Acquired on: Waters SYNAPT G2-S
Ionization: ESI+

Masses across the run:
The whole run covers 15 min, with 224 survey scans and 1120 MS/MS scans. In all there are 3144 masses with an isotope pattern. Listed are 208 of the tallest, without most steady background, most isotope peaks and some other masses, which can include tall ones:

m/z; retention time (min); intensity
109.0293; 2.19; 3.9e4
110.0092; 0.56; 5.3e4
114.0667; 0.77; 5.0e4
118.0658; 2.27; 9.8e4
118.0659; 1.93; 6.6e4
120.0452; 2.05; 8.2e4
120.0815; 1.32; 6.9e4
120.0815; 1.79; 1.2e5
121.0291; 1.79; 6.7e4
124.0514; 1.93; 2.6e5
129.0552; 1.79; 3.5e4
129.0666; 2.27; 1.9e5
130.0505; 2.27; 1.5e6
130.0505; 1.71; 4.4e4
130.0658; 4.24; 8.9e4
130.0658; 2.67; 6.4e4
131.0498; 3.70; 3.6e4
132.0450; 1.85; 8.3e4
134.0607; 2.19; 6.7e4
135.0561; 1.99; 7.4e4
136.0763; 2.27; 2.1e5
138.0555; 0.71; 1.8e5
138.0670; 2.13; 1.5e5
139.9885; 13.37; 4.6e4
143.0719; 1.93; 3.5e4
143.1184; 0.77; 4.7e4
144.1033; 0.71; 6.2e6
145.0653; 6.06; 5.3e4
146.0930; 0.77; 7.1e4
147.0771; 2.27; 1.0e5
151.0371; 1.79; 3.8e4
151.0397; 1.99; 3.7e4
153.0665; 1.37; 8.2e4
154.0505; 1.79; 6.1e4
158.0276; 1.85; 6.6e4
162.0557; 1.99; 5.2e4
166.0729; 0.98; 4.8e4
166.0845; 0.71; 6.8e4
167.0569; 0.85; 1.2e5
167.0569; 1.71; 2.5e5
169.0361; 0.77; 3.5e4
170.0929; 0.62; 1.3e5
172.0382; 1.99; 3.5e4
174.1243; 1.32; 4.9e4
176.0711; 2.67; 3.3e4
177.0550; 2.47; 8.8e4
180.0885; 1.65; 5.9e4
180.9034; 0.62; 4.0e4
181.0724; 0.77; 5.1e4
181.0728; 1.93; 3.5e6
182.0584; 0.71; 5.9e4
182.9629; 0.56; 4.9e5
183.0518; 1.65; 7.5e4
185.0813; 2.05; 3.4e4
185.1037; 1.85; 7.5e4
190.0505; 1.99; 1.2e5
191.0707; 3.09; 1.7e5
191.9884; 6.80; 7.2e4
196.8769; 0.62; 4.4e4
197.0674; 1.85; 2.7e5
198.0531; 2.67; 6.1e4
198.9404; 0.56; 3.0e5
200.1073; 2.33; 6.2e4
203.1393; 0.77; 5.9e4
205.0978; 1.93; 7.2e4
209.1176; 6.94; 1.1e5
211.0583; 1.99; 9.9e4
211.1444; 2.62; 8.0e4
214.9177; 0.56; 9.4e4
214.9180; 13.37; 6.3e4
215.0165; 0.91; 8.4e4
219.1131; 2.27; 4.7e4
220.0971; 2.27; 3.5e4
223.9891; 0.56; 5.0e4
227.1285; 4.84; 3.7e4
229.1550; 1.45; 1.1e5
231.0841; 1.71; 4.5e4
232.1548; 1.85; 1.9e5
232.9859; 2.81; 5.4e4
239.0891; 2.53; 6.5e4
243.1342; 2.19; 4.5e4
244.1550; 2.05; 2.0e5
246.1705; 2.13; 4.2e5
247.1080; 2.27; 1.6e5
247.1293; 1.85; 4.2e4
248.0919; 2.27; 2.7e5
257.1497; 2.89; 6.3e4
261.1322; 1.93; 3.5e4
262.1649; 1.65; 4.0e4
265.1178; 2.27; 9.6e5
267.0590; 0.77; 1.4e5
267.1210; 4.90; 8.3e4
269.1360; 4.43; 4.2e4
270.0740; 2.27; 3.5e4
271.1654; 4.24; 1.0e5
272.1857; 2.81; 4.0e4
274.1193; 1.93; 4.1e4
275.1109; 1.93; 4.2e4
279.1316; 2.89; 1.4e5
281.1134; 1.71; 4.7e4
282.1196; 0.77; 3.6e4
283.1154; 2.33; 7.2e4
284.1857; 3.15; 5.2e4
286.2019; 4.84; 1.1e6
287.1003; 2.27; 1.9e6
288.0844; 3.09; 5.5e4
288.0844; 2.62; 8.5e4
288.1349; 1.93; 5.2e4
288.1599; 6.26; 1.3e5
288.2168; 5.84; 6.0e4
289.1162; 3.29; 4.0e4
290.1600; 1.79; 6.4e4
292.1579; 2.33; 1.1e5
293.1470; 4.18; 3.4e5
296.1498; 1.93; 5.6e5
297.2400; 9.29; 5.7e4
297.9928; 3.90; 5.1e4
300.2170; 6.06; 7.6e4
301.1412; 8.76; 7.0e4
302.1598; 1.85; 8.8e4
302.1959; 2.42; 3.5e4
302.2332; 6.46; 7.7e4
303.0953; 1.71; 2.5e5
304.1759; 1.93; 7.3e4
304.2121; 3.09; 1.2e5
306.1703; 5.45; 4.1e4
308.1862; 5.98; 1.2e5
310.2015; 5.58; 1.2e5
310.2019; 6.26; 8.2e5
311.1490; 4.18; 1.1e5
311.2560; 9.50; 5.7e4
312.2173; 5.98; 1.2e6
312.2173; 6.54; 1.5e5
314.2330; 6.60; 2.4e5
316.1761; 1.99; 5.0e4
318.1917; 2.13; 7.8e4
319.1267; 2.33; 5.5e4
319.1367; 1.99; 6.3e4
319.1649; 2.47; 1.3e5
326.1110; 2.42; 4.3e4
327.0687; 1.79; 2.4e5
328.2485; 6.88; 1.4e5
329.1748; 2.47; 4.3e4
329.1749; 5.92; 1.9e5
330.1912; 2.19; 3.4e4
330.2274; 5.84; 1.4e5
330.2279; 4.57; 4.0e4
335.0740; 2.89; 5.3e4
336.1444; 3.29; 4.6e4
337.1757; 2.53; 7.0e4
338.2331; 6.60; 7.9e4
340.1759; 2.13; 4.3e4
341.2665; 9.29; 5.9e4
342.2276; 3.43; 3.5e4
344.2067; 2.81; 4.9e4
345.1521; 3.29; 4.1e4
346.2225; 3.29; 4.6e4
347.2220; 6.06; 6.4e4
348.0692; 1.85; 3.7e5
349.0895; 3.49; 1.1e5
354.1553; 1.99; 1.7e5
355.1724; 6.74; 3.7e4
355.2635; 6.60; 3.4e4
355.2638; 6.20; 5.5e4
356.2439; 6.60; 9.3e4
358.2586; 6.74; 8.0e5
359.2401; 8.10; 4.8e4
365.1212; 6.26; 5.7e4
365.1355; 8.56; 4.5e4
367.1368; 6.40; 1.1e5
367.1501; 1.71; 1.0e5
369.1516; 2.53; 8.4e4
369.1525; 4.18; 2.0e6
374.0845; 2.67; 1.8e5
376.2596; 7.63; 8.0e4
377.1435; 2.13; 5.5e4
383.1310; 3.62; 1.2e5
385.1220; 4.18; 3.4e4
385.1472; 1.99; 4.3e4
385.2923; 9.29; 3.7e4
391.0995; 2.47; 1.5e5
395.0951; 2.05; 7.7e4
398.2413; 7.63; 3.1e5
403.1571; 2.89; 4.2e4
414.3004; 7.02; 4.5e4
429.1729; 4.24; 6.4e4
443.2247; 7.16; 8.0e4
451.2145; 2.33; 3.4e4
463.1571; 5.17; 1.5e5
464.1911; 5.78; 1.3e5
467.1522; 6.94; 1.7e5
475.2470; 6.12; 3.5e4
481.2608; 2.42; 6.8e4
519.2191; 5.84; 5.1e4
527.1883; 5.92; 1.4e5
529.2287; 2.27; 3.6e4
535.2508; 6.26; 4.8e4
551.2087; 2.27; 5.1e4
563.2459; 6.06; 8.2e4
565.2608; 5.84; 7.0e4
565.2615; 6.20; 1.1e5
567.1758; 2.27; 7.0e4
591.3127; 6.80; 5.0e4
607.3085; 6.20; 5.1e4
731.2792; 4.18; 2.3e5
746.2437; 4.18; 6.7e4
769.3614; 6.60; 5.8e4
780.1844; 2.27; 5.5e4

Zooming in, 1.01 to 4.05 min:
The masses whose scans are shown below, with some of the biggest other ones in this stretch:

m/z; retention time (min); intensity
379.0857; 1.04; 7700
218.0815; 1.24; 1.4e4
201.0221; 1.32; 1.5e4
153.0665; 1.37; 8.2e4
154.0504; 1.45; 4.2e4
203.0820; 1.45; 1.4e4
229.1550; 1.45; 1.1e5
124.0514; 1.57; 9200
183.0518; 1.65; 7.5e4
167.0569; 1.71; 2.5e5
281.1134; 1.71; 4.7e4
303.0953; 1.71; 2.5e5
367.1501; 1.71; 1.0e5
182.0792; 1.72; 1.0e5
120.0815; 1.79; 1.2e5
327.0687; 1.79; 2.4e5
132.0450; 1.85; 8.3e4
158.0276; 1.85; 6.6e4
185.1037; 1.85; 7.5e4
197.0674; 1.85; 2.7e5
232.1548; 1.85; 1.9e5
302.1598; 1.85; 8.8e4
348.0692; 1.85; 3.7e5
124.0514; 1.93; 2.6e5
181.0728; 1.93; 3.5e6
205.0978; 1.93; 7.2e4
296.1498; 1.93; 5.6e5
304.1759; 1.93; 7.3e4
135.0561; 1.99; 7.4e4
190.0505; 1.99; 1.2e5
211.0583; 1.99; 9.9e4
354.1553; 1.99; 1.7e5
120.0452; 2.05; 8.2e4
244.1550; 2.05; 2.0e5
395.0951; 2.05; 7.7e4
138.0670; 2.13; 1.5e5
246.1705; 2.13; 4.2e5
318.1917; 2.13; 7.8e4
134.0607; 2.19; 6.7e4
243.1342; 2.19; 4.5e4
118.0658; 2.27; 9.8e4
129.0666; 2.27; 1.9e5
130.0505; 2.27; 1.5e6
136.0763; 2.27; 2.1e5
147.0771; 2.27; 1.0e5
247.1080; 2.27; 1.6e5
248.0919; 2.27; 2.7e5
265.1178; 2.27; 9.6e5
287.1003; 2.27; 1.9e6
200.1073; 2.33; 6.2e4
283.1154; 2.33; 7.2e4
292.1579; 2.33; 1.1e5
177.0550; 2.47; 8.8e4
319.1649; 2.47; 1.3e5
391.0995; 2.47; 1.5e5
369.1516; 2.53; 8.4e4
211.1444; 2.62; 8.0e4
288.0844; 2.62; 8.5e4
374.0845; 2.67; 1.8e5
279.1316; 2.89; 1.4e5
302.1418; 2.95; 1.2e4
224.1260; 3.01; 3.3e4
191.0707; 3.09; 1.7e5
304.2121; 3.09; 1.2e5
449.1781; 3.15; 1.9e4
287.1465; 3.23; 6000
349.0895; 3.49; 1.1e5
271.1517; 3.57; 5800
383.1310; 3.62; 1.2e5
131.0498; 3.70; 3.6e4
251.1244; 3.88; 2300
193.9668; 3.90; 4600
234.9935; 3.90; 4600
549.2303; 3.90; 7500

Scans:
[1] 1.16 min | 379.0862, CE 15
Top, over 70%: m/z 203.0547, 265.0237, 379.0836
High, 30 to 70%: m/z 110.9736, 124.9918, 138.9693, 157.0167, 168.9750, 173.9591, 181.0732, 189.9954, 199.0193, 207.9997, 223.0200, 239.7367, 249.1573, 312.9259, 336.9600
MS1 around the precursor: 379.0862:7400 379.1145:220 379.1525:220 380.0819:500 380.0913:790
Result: Likely formula C13H16N4O8 ([M+Na]+, ion C13H16N4NaO8+). Another ion of the same compound would help confirm this. Estimated probability 0.75.
Peak assignments: 168.9750 = C4H2NaO6+; 189.9954 = C3H5NNaO7+; 199.0193 = C3H7N2O8+; 379.0836 = C13H16N4NaO8+ (precursor)

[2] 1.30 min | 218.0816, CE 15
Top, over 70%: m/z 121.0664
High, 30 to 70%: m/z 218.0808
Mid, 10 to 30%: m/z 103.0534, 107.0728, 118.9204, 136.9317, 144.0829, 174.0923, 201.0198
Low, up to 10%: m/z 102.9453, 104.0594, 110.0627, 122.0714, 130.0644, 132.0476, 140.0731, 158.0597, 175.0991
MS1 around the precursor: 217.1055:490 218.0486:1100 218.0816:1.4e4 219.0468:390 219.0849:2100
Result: Tentative composition C12H12NO3+. Some main peaks are unassigned, so the spectrum may be mixed.

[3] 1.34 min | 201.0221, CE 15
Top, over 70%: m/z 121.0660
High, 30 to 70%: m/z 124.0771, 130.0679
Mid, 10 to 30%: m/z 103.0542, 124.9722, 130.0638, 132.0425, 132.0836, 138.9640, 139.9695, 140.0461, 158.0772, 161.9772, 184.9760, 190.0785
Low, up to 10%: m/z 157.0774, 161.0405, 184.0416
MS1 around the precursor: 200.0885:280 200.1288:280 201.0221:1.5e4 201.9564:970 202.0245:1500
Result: Mass differences fit SO3 to 121.0660. Fragments with one fitting formula: 121.0660 C8H9O+, 103.0542 C8H7+. Formula: undetermined. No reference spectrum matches.

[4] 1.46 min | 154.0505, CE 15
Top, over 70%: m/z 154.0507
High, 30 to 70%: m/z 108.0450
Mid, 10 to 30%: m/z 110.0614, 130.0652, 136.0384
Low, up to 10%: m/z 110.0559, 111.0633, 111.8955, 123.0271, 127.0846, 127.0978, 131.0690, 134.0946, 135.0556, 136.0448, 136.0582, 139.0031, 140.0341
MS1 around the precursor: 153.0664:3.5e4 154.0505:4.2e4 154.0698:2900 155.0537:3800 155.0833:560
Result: Likely formula C7H7NO3 ([M+H]+, ion C7H8NO3+). Estimated probability 0.81.
Peak assignments: 108.0450 = C6H6NO+ (CH2O2 lost); 110.0614 = C6H8NO+ (CO2 lost); 136.0384 = C7H6NO2+ (H2O lost); 140.0341 = C6H6NO3+ (CH2 lost); 154.0507 = C7H8NO3+ (precursor)

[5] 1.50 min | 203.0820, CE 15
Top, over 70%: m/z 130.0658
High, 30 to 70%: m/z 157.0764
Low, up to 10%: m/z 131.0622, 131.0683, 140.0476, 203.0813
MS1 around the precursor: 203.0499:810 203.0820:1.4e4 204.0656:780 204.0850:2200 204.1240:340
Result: Likely formula C11H10N2O2 ([M+H]+, ion C11H11N2O2+). This scan alone may not settle the call. Estimated probability 0.83.
Peak assignments: 130.0658 = C9H8N+ (C2H3NO2 lost); 157.0764 = C10H9N2+ (CH2O2 lost); 203.0813 = C11H11N2O2+ (precursor)

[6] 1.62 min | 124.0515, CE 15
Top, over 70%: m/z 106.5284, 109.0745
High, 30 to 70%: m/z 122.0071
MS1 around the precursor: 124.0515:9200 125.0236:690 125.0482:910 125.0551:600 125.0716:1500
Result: Tentative composition C5H6N3O+. Possibly formed in the source. Some main peaks are unassigned, so the spectrum may be mixed.

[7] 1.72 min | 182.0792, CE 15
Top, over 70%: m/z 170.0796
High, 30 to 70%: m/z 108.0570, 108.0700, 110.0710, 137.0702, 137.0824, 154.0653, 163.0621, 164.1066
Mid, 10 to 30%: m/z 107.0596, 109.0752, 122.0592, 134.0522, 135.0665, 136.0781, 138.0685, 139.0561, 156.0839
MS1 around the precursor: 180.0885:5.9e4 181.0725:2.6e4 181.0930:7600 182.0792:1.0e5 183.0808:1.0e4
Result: Tentative composition C7H13NNaO3+. This spectrum alone may not be enough to confirm it.

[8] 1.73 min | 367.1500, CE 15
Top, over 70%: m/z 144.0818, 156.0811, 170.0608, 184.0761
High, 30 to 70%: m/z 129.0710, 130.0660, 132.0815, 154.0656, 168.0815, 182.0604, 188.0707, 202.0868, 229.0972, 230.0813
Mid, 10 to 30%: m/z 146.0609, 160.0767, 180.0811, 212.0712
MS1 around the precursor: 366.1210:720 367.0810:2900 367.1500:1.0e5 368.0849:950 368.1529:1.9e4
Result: Tentative: 1-beta-D-Glucopyranosyl-L-tryptophan (C17H22N2O7, [M+H]+), NC(Cc1cn(C2OC(CO)C(O)C(O)C2O)c2ccccc12)C(=O)O, or a close isomer.
Peak assignments: 129.0710 = C10H9+; 130.0660 = C9H8N+; 132.0815 = C9H10N+; 144.0818 = C10H10N+; 146.0609 = C9H8NO+; 156.0811 = C11H10N+; 160.0767 = C10H10NO+; 168.0815 = C12H10N+; 170.0608 = C11H8NO+; 180.0811 = C13H10N+; 182.0604 = C12H8NO+; 184.0761 = C12H10NO+; 188.0707 = C11H10NO2+; 202.0868 = C12H12NO2+; 229.0972 = C13H13N2O2+; 230.0813 = C13H12NO3+

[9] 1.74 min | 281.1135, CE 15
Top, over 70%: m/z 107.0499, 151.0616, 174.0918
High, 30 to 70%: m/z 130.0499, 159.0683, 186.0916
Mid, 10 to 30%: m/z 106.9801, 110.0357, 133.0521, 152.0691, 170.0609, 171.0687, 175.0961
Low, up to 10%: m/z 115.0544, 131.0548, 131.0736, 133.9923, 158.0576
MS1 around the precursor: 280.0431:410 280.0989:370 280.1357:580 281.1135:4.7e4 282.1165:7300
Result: Tentative composition C13H17N2O5+. This spectrum alone may not be enough to confirm it. Estimated probability 0.80.
Ranked candidates for C13H16N2O5 [M+H]+: 52% Asp-Phe, NC(CC(=O)O)C(=O)NC(Cc1ccccc1)C(=O)O; 11% beta-aspartyl-phenylalanine, NC(CC(=O)NC(Cc1ccccc1)C(=O)O)C(=O)O; 37% none of these
Peak assignments: 107.0499 = C7H7O+; 115.0544 = C9H7+; 130.0499 = C5H8NO3+; 151.0616 = C5H11O5+; 170.0609 = C11H8NO+; 174.0918 = C11H12NO+; 186.0916 = C12H12NO+ (CH5NO4 lost)

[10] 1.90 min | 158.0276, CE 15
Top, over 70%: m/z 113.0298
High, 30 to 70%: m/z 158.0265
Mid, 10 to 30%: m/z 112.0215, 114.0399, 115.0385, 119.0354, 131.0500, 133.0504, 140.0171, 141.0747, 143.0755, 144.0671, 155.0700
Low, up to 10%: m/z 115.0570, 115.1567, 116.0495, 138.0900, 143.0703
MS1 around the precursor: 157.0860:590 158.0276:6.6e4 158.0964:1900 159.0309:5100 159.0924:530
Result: Tentative composition C6H8NO2S+.

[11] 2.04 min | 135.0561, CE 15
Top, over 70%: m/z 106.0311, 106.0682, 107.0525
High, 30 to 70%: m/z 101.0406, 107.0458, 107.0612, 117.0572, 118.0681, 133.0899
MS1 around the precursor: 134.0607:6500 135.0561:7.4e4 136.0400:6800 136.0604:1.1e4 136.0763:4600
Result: Tentative composition C7H7N2O+. This scan alone may not settle the call. Some main peaks are unassigned, so the spectrum may be mixed.

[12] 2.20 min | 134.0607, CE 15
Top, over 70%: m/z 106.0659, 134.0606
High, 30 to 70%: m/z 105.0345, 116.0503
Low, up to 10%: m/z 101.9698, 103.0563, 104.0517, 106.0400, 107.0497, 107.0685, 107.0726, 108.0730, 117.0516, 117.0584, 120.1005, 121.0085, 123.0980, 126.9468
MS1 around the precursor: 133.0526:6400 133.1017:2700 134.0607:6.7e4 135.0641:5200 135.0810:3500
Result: Likely formula C8H7NO ([M+H]+, ion C8H8NO+). This scan alone may not settle the call. Estimated probability 0.73.
Ranked candidates for C8H7NO [M+H]+: 18% 2-Oxindole, O=C1Cc2ccccc2N1; 4% 5-hydroxyindole, Oc1ccc2[nH]ccc2c1; 3% 2H-1,2-benzoxazine, C1=Cc2ccccc2ON1; 3% 4-Hydroxyindole, Oc1cccc2[nH]ccc12; 72% none of these
Peak assignments: 105.0345 = C7H5O+ (CH3N lost); 106.0659 = C7H8N+ (CO lost); 107.0497 = C7H7O+ (HCN lost); 116.0503 = C8H6N+ (H2O lost); 134.0606 = C8H8NO+ (precursor)

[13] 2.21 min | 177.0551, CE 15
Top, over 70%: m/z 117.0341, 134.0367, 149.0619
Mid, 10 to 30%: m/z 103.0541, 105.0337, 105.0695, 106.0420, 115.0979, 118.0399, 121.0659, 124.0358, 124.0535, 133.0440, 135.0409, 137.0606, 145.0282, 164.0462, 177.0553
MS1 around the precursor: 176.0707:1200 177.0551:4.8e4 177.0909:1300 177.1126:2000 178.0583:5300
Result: The ion is C10H9O3+. Estimated probability 1.00.
Ranked candidates: 13% IsoFerulic acid, COc1ccc(C=CC(=O)O)cc1O as [M+H-H2O]+; 4% 7-Methoxybenzofuran-5-carbaldehyde, COc1cc(C=O)cc2ccoc12 as [M+H]+; 83% none of these
Peak assignments: 103.0541 = C8H7+ (C2H2O3 lost); 105.0337 = C7H5O+ (C3H4O2 lost); 105.0695 = C8H9+ (C2O3 lost); 117.0341 = C8H5O+ (C2H4O2 lost); 121.0659 = C8H9O+ (C2O2 lost); 145.0282 = C9H5O2+ (CH4O lost); 177.0553 = C10H9O3+ (precursor)

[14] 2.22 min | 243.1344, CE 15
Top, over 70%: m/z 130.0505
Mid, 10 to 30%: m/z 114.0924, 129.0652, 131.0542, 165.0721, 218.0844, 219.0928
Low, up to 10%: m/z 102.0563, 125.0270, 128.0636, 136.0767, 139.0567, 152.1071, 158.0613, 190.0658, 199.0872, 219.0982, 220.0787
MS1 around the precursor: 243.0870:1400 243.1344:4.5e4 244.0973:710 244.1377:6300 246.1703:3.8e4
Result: Tentative composition C11H19N2O4+. Estimated probability 0.61.
Peak assignments: 102.0563 = C4H8NO2+; 114.0924 = C6H12NO+; 129.0652 = C5H9N2O2+; 130.0505 = C5H8NO3+; 136.0767 = C8H10NO+; 152.1071 = C9H14NO+ (C2H5NO3 lost); 158.0613 = C10H8NO+

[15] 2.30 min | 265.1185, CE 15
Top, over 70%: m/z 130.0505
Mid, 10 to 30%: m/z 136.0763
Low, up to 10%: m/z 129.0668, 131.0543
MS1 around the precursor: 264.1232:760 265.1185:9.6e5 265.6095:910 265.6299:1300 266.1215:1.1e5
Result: Elutes with scan 14, and together they fit one molecule, C11H18N2O4, as [M+H]+ there and [M+Na]+ here. Going by this scan only: [M+H]+ of C13H16N2O4: Phenylacetylglutamine, NC(=O)CCC(NC(=O)Cc1ccccc1)C(=O)O. Estimated probability 0.93. Likely class: Carboxylic acids and derivatives.
Ranked candidates for C13H16N2O4 [M+H]+: 93% Phenylacetylglutamine, NC(=O)CCC(NC(=O)Cc1ccccc1)C(=O)O; 7% none of these
Peak assignments: 129.0668 = C5H9N2O2+; 130.0505 = C5H8NO3+ from *C(CCC(N)=O)C(=O)O; 136.0763 = C8H10NO+ from *NC(=O)Cc1ccccc1

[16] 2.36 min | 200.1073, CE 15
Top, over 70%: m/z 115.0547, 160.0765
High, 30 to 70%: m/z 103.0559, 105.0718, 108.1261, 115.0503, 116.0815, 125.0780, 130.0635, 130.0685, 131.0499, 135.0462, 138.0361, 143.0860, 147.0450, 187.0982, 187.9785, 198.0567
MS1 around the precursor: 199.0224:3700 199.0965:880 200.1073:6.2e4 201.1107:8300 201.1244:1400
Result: Tentative composition C13H14NO+. Some main peaks are unassigned, so the spectrum may be mixed.

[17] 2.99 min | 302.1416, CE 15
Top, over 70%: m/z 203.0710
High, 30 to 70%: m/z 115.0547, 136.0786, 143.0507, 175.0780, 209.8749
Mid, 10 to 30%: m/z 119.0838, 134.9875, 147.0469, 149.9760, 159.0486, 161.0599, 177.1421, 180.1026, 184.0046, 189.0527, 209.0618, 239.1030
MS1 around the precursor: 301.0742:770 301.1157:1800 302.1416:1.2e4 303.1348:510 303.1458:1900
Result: Fragments with one fitting formula: 115.0547 C9H7+. Formula: undetermined. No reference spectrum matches.

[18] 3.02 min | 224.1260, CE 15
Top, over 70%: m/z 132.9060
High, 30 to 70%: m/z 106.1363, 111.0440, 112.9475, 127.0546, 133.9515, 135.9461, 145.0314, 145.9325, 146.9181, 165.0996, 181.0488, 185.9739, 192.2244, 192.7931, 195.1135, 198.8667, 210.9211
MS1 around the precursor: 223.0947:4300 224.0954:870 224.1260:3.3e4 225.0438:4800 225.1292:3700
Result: Formula: undetermined. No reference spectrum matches.

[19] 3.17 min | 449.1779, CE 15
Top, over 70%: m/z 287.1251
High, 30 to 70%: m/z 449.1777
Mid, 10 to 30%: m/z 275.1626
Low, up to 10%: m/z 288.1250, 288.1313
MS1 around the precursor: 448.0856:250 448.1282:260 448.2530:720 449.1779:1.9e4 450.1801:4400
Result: Tentative composition C21H30NaO9+. Estimated probability 0.59.
Peak assignments: 287.1251 = C15H20NaO4+; 449.1777 = C21H30NaO9+ (precursor)

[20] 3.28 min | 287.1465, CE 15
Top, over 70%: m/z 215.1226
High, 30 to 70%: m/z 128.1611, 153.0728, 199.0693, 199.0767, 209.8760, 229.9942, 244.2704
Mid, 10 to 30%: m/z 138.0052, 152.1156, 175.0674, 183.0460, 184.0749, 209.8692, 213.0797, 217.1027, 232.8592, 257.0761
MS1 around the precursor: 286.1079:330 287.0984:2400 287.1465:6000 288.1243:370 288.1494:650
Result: Formula: undetermined. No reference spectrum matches. The spectrum may be mixed.

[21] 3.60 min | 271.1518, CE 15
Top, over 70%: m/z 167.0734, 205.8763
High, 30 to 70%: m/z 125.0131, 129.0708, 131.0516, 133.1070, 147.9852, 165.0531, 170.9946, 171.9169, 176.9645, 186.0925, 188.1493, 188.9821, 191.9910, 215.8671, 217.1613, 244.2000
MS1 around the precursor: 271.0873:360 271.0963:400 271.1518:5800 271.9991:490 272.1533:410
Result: Fragments with one fitting formula: 129.0708 C10H9+. Formula: undetermined. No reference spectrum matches.

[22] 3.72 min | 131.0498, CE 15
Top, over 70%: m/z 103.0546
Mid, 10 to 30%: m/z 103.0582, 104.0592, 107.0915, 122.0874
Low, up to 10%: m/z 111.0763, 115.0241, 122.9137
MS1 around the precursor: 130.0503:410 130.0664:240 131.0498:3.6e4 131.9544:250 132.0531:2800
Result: The ion is C9H7O+. This scan alone may not settle the call. Estimated probability 0.97.
Ranked candidates for C9H8O2 [M+H-H2O]+: 18% Cinnamic acid, O=C(O)C=Cc1ccccc1; 82% none of these
Peak assignments: 103.0546 = C8H7+ (CO lost)

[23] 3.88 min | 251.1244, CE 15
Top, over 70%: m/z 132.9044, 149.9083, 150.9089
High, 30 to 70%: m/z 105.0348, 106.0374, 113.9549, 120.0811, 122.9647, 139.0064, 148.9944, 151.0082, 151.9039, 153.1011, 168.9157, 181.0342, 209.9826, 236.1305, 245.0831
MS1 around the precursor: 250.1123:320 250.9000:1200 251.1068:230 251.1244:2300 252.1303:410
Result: Formula: undetermined. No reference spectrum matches. The spectrum may be mixed.

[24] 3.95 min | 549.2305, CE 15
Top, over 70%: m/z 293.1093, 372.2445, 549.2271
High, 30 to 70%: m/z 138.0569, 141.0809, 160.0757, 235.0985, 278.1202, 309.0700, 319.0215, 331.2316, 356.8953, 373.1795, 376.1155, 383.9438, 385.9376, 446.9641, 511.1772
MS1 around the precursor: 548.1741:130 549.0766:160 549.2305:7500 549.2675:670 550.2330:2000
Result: Tentative composition C26H38NaO11+. This scan alone may not settle the call. Some main peaks are unassigned, so the spectrum may be mixed.

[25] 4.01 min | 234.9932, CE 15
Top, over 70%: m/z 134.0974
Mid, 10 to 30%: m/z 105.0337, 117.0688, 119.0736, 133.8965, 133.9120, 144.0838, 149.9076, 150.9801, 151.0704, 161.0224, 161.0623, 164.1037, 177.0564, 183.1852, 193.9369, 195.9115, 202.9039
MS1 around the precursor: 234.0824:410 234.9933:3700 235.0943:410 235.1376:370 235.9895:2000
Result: Formula: undetermined. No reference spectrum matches. The spectrum may be mixed.

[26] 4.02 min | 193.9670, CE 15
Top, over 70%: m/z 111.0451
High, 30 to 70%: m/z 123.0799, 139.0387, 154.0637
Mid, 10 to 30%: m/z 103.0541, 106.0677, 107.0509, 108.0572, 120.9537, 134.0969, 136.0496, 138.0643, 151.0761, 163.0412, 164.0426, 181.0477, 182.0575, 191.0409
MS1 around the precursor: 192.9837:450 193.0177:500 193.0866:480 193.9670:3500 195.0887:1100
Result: Formula: undetermined. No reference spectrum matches.

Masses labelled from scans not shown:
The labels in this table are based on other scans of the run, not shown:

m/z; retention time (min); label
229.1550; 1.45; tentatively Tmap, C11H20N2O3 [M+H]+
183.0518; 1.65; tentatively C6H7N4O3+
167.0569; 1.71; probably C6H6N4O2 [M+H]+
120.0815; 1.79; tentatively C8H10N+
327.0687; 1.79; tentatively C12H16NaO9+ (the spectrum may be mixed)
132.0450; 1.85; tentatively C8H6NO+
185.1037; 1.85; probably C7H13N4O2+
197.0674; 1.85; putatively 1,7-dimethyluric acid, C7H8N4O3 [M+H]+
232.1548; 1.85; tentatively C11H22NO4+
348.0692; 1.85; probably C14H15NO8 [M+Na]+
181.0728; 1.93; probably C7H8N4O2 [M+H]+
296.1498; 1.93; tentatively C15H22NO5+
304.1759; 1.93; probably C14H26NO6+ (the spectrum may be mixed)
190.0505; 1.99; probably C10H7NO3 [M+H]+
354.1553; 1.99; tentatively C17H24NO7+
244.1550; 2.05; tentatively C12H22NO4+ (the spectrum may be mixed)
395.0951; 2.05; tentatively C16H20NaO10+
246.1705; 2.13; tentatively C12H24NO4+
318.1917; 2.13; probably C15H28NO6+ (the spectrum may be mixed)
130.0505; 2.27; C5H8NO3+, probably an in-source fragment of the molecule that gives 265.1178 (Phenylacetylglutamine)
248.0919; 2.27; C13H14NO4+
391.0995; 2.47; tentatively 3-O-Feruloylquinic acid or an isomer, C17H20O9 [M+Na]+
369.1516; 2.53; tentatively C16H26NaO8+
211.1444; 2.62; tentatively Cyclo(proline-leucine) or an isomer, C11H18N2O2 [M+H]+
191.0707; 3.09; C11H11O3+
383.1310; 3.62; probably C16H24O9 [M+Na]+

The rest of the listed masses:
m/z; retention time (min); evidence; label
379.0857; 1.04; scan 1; probably C13H16N4O8 [M+Na]+
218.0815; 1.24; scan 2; tentatively C12H12NO3+ (the spectrum may be mixed)
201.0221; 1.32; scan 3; unlabelled
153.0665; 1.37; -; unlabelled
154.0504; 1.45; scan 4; probably C7H7NO3 [M+H]+
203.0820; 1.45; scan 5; probably C11H10N2O2 [M+H]+
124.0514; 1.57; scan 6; tentatively C5H6N3O+ (the spectrum may be mixed)
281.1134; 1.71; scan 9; tentatively C13H17N2O5+
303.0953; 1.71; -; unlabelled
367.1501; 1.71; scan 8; tentatively 1-beta-D-Glucopyranosyl-L-tryptophan or an isomer, C17H22N2O7 [M+H]+
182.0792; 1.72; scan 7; tentatively C7H13NNaO3+
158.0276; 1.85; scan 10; tentatively C6H8NO2S+
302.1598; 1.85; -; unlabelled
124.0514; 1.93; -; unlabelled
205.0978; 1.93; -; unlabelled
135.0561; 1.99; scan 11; tentatively C7H7N2O+ (the spectrum may be mixed)
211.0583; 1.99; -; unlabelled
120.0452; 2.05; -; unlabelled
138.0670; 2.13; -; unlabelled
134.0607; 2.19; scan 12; probably C8H7NO [M+H]+
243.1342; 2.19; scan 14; tentatively C11H19N2O4+
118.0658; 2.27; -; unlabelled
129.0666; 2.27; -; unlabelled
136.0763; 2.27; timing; probably an in-source fragment of the molecule that gives 265.1178 (Phenylacetylglutamine)
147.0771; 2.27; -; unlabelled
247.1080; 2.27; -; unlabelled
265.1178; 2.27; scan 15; Phenylacetylglutamine, C13H16N2O4 [M+H]+
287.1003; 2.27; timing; probably [M+Na]+ of the molecule that gives 265.1178 (Phenylacetylglutamine)
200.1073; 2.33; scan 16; tentatively C13H14NO+ (the spectrum may be mixed)
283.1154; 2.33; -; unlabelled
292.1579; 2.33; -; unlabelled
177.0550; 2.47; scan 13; C10H9O3+
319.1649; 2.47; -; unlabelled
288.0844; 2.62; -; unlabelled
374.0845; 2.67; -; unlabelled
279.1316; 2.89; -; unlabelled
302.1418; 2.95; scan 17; unlabelled
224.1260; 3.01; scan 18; unlabelled
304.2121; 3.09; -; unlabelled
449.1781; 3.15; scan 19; tentatively C21H30NaO9+
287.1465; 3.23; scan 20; unlabelled
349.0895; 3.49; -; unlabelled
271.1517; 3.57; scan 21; unlabelled
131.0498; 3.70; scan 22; probably C9H7O+
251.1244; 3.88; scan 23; unlabelled
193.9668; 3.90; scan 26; unlabelled
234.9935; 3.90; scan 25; unlabelled
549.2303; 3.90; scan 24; tentatively C26H38NaO11+ (the spectrum may be mixed)

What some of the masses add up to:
- At 2.27 min, 4 masses probably come from one molecule, Phenylacetylglutamine (C13H16N2O4): 265.1178 [M+H]+, 287.1003 [M+Na]+, 130.0505 fragment and 136.0763 fragment.